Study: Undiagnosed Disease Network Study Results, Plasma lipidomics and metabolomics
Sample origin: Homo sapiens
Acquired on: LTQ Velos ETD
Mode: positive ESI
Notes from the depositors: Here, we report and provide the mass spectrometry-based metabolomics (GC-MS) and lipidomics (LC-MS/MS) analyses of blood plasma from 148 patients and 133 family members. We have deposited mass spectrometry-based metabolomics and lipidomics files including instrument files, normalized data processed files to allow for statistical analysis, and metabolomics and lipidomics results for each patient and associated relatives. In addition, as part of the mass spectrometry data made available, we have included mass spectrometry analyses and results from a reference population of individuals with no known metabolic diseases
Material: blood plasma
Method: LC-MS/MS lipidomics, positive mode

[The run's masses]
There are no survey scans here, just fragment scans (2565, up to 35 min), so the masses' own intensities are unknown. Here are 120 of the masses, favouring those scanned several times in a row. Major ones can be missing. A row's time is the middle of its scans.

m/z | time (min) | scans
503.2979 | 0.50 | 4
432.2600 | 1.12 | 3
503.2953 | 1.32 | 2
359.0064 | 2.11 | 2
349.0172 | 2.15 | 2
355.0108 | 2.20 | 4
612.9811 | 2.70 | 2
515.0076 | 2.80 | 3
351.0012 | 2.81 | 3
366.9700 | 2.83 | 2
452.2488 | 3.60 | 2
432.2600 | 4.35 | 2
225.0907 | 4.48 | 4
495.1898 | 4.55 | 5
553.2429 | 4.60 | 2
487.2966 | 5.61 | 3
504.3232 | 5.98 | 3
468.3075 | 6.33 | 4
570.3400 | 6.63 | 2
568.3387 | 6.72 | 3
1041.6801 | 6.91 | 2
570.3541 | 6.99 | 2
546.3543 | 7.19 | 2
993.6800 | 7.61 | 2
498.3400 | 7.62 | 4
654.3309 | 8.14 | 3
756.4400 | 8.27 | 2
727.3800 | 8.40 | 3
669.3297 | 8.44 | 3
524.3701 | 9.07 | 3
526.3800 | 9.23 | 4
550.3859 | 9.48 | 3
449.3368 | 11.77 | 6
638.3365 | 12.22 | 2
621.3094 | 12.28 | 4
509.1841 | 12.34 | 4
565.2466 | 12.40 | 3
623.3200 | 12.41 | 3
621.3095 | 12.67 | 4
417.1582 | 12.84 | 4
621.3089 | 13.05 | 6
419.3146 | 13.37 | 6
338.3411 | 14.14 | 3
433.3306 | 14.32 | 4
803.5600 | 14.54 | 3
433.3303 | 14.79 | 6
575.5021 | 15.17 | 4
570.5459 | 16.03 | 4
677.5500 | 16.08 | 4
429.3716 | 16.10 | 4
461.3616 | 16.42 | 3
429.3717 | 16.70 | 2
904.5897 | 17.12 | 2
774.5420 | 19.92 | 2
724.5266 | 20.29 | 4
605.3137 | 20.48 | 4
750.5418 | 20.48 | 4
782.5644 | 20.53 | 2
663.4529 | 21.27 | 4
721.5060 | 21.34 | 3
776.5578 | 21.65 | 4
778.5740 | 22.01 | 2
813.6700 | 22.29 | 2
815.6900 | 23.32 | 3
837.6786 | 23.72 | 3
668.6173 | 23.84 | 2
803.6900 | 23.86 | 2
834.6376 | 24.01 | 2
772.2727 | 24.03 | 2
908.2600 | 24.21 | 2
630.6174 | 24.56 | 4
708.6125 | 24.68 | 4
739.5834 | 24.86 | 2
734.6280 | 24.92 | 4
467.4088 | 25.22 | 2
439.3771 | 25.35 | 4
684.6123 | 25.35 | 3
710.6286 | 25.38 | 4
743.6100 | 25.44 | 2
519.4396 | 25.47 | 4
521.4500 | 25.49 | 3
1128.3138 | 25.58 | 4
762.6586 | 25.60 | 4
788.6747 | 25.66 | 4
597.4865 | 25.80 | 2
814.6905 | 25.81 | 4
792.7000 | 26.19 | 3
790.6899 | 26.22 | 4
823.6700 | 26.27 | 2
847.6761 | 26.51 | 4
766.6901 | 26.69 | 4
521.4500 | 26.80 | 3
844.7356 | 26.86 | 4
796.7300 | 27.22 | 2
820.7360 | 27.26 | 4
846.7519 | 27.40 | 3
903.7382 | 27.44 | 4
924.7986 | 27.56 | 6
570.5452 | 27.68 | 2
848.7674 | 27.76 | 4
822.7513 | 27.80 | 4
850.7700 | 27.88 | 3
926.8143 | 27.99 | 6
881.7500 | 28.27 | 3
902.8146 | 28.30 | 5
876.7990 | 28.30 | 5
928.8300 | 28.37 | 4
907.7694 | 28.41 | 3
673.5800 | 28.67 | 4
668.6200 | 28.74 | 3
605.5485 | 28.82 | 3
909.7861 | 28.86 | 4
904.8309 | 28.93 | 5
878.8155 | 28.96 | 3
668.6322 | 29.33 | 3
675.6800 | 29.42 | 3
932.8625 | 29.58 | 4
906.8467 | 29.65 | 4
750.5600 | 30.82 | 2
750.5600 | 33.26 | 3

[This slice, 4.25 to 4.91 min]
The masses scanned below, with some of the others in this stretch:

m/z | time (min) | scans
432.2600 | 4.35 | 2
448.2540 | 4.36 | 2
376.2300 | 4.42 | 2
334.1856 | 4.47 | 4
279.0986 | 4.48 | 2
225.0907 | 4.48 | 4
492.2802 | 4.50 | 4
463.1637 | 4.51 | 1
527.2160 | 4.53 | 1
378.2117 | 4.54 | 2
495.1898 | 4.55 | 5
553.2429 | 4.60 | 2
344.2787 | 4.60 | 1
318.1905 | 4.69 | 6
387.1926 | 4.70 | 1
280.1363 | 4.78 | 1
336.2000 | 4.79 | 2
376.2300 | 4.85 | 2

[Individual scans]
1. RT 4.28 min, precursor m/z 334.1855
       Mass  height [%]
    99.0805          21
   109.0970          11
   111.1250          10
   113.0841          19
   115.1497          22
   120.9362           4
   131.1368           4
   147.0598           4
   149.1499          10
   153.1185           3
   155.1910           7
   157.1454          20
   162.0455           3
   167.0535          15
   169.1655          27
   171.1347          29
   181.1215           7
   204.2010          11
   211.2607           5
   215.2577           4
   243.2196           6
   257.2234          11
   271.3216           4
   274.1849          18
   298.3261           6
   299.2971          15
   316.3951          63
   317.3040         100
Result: The ion is C15H28NO7+. A better scan would help confirm this. Some main peaks are unassigned, so the spectrum may be mixed.

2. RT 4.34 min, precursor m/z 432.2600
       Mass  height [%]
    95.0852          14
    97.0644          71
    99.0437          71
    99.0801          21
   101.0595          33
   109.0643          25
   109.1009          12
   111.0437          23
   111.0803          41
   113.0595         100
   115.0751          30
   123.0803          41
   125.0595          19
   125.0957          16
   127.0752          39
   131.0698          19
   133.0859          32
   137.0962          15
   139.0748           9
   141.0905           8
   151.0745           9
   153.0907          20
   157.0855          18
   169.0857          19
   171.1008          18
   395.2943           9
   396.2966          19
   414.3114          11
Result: Tentative composition C21H38NO8+. A better scan would help confirm this. Confidence 0.65.
Fragment ions: m/z 95.0852 C7H11+; m/z 97.0644 C6H9O+; m/z 99.0437 C5H7O2+; m/z 99.0801 C6H11O+; m/z 101.0595 C5H9O2+; m/z 109.0643 C7H9O+; m/z 109.1009 C8H13+; m/z 111.0437 C6H7O2+; m/z 111.0803 C7H11O+; m/z 113.0595 C6H9O2+; m/z 115.0751 C6H11O2+; m/z 123.0803 C8H11O+; m/z 125.0595 C7H9O2+; m/z 125.0957 C8H13O+; m/z 127.0752 C7H11O2+; m/z 131.0698 C6H11O3+; m/z 133.0859 C6H13O3+; m/z 137.0962 C9H13O+; m/z 139.0748 C8H11O2+; m/z 141.0905 C8H13O2+; m/z 151.0745 C9H11O2+; m/z 153.0907 C9H13O2+; m/z 157.0855 C8H13O3+; m/z 169.0857 C9H13O3+; m/z 171.1008 C9H15O3+

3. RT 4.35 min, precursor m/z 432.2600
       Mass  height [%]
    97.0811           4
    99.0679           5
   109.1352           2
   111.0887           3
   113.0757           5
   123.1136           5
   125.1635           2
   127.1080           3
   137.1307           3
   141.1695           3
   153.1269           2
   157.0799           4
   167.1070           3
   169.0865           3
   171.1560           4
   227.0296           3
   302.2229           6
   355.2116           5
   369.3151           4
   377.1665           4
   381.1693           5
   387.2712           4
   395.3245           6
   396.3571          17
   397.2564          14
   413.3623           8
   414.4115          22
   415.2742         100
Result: Tentative composition C21H38NO8+. A better scan would help confirm this. Some main peaks are unassigned, so the spectrum may be mixed.

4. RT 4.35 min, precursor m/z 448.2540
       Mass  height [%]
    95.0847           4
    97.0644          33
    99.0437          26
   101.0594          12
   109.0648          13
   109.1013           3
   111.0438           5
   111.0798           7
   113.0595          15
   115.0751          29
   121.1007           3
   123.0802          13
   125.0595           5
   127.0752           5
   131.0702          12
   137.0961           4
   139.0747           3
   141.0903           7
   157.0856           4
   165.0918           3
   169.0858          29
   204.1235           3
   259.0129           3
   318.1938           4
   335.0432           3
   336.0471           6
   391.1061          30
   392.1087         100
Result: By mass alone: 131.0702 C6H11O3+, 127.0752 C7H11O2+, 123.0802 C8H11O+, 115.0751 C6H11O2+, 113.0595 C6H9O2+, 111.0438 C6H7O2+, 109.0648 C7H9O+, 101.0594 C5H9O2+.

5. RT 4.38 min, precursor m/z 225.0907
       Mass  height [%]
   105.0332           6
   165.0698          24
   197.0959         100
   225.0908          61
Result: Tentatively methyl 2-hydroxy-2,2-diphenylacetate, COC(=O)C(O)(c1ccccc1)c1ccccc1 (C15H14O3, [M+H-H2O]+). Confidence 0.69.
Possible structures for C15H14O3 [M+H-H2O]+ (probability): methyl 2-hydroxy-2,2-diphenylacetate, COC(=O)C(O)(c1ccccc1)c1ccccc1 (0.69); not listed (0.31)
Fragment ions: m/z 105.0332 C7H5O+; m/z 165.0698 C13H9+ (loss of C2H4O2); m/z 197.0959 C14H13O+ (loss of CO); m/z 225.0908 C15H13O2+ precursor

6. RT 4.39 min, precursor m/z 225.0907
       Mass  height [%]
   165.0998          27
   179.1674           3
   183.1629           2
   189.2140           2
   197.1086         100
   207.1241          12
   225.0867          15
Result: The ion is C15H13O2+. A better scan would help confirm this. Some main peaks are unassigned, so the spectrum may be mixed.

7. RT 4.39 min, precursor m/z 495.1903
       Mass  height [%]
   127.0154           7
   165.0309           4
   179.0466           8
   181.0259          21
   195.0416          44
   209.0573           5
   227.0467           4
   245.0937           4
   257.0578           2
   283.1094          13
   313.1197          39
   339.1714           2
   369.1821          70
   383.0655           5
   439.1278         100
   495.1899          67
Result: Neutral losses: C4H8 to 439.1278. Formula candidates: C21H37O9P2+, score 0.74. If right, neutral C21H36O9P2, [M+H]+. If C21H37O9P2+: assigned product ions: 439.1278 C17H29O9P2+, 383.0655 C13H21O9P2+, 369.1821 C19H30O5P+, 313.1197 C15H22O5P+, 283.1094 C14H20O4P+, 227.0467 C10H12O4P+, 209.0573 C7H14O5P+, 195.0416 C6H12O5P+, 181.0259 C5H10O5P+, 179.0466 C6H12O4P+, 165.0309 C5H10O4P+, 127.0154 C2H8O4P+.

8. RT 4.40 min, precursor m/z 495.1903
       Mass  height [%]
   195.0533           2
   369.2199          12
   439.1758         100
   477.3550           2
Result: Unknown.

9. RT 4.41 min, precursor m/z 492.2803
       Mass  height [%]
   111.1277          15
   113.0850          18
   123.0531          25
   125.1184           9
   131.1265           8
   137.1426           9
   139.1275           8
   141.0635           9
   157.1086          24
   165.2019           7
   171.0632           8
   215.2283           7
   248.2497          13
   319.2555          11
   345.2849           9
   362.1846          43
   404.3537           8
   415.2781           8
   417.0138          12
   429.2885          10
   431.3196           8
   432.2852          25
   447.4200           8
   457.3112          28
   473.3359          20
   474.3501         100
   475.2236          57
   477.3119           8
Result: The ion is C23H42NO10+. A better scan would help confirm this.

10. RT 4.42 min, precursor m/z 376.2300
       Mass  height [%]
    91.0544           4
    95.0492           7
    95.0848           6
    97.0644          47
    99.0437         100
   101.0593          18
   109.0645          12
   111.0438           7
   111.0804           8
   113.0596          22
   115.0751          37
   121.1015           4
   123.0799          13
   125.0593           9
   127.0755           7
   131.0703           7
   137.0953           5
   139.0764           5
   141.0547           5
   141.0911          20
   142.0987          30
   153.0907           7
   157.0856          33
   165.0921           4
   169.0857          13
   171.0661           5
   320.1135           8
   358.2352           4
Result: By mass alone: 157.0856 C8H13O3+, 141.0911 C8H13O2+, 131.0703 C6H11O3+, 127.0755 C7H11O2+, 115.0751 C6H11O2+, 113.0596 C6H9O2+, 111.0804 C7H11O+, 111.0438 C6H7O2+, 109.0645 C7H9O+, 95.0848 C7H11+, 95.0492 C6H7O+.

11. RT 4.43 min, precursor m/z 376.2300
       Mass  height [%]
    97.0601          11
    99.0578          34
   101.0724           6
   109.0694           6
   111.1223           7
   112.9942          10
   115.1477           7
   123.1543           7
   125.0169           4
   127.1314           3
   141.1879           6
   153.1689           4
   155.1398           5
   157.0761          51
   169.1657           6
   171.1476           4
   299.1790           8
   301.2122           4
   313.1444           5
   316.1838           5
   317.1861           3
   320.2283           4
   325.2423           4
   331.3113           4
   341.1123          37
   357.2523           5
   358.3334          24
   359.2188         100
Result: By mass alone: 157.0761 C10H9N2+, 115.1477 C8H19+.

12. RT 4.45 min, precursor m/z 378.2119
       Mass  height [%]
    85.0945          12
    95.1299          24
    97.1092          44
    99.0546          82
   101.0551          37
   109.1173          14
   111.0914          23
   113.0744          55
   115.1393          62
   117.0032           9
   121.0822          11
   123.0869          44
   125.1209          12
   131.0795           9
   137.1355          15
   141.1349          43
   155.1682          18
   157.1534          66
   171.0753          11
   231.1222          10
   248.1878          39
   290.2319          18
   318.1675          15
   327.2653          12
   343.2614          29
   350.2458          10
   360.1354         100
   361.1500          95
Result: By mass alone: 111.0914 C6H11N2+, 99.0546 C4H7N2O+.

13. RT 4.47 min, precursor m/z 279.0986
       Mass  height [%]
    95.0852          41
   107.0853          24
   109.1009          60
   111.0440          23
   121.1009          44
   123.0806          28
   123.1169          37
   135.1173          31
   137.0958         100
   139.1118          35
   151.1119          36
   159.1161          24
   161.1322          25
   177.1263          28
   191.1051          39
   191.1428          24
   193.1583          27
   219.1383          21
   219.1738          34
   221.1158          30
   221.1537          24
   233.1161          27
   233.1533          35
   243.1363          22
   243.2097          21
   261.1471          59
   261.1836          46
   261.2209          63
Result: By mass alone: 159.1161 C12H15+, 151.1119 C10H15O+, 139.1118 C9H15O+, 137.0958 C9H13O+, 135.1173 C10H15+, 123.1169 C9H15+, 123.0806 C8H11O+, 121.1009 C9H13+, 111.0440 C6H7O2+, 109.1009 C8H13+, 107.0853 C8H11+, 95.0852 C7H11+.

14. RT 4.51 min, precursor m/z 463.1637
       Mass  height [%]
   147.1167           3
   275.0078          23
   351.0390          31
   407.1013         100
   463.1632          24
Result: Neutral losses: C4H8 to 407.1013. Formula candidates: C21H27N4O6S+, score 0.29.

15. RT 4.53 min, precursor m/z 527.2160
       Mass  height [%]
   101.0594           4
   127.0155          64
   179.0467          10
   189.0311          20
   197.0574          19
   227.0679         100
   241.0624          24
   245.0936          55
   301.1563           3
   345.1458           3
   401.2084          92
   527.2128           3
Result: Ion C22H41O10P2+, likely [M+H]+ of C22H40O10P2; structure open. Confidence 0.81.
Possible structures for C22H40O10P2 [M+H]+ (probability): COP(=O)(OC)OCC(CO)(CO)COP(=O)(OC)Oc1ccc(C(C)(C)C)cc1C(C)(C)C (in silico) (0.14); not listed (0.86)
Fragment ions: m/z 101.0594 C5H9O2+; m/z 127.0155 C2H8O4P+; m/z 179.0467 C6H12O4P+; m/z 189.0311 C7H10O4P+; m/z 197.0574 C6H14O5P+; m/z 227.0679 C7H16O6P+; m/z 241.0624 C11H14O4P+; m/z 245.0936 C11H18O4P+; m/z 401.2084 C20H34O6P+; m/z 527.2128 C22H41O10P2+ precursor

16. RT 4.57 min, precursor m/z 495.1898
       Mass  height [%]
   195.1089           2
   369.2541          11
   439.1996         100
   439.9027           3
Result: Formula candidates: C30H27N2O5+, score 0.27.

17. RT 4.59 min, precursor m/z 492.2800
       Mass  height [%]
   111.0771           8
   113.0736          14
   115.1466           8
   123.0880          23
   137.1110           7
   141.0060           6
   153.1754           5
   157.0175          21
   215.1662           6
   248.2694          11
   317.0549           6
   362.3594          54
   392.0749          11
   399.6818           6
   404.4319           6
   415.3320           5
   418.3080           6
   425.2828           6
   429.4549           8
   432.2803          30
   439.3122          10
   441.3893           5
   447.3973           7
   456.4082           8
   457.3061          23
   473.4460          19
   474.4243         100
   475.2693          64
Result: Tentative composition C23H42NO10+. A better scan would help confirm this. Some main peaks are unassigned, so the spectrum may be mixed.

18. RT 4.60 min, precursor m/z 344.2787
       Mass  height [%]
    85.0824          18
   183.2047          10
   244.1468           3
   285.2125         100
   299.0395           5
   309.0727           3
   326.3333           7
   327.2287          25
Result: Tentative composition C19H38NO4+. Some main peaks are unassigned, so the spectrum may be mixed.

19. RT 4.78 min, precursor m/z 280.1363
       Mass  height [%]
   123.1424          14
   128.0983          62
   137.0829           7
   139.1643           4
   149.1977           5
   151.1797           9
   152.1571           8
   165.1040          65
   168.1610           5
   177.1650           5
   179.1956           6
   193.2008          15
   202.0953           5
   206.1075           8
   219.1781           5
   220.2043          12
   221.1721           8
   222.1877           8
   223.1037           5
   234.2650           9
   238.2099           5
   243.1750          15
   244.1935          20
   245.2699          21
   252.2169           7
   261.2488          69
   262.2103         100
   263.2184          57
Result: Tentative composition C15H22NO2S+. A better scan would help confirm this.

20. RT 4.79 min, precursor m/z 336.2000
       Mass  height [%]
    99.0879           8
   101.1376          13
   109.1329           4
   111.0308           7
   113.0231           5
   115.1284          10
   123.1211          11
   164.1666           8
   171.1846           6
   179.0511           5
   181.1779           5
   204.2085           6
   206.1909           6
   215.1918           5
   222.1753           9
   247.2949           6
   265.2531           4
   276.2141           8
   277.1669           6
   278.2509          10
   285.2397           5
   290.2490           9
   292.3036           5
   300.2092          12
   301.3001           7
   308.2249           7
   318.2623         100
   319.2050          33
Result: By mass alone: 171.1846 C10H23N2+, 113.0231 C5H5O3+.

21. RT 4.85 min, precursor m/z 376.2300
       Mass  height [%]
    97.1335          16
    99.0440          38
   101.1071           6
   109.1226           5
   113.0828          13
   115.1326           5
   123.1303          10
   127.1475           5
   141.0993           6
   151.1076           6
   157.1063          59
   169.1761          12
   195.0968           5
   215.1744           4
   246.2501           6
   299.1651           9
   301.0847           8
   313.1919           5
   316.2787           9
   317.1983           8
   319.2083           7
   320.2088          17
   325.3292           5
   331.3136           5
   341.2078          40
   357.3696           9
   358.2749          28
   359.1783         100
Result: Tentative composition C18H34NO7+. A better scan would help confirm this. Some main peaks are unassigned, so the spectrum may be mixed.

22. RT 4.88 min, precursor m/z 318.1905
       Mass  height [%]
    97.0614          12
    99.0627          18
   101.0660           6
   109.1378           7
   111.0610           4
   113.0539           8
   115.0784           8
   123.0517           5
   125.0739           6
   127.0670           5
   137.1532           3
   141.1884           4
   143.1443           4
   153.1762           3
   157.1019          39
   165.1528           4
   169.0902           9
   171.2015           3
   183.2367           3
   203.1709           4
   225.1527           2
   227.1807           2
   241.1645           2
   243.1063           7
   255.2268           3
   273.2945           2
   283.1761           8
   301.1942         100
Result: The ion is C15H28NO6+. A better scan would help confirm this. Some main peaks are unassigned, so the spectrum may be mixed.

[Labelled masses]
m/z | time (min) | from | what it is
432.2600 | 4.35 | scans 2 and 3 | tentatively C21H38NO8+
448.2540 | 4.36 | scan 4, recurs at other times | unknown (perhaps background, or a peak's tail)
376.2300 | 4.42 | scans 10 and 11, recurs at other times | unknown (perhaps background, or a peak's tail)
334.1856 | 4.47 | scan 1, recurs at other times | probably C15H28NO7+ (the spectrum may be mixed) (perhaps background, or a peak's tail)
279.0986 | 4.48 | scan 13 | unknown
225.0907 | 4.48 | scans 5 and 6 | tentatively methyl 2-hydroxy-2,2-diphenylacetate, C15H14O3 [M+H-H2O]+
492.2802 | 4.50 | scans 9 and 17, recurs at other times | probably C23H42NO10+ (perhaps background, or a peak's tail)
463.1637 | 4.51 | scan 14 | unknown
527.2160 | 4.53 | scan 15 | probably C22H40O10P2 [M+H]+
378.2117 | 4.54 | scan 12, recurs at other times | unknown (perhaps background, or a peak's tail)
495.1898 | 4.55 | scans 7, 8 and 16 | unknown
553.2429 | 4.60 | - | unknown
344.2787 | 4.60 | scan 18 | tentatively C19H38NO4+ (the spectrum may be mixed)
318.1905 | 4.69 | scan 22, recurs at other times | probably C15H28NO6+ (the spectrum may be mixed) (perhaps background, or a peak's tail)
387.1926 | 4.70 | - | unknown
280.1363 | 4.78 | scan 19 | tentatively C15H22NO2S+
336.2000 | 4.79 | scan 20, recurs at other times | unknown (perhaps background, or a peak's tail)
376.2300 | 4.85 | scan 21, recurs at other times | tentatively C18H34NO7+ (the spectrum may be mixed) (perhaps background, or a peak's tail)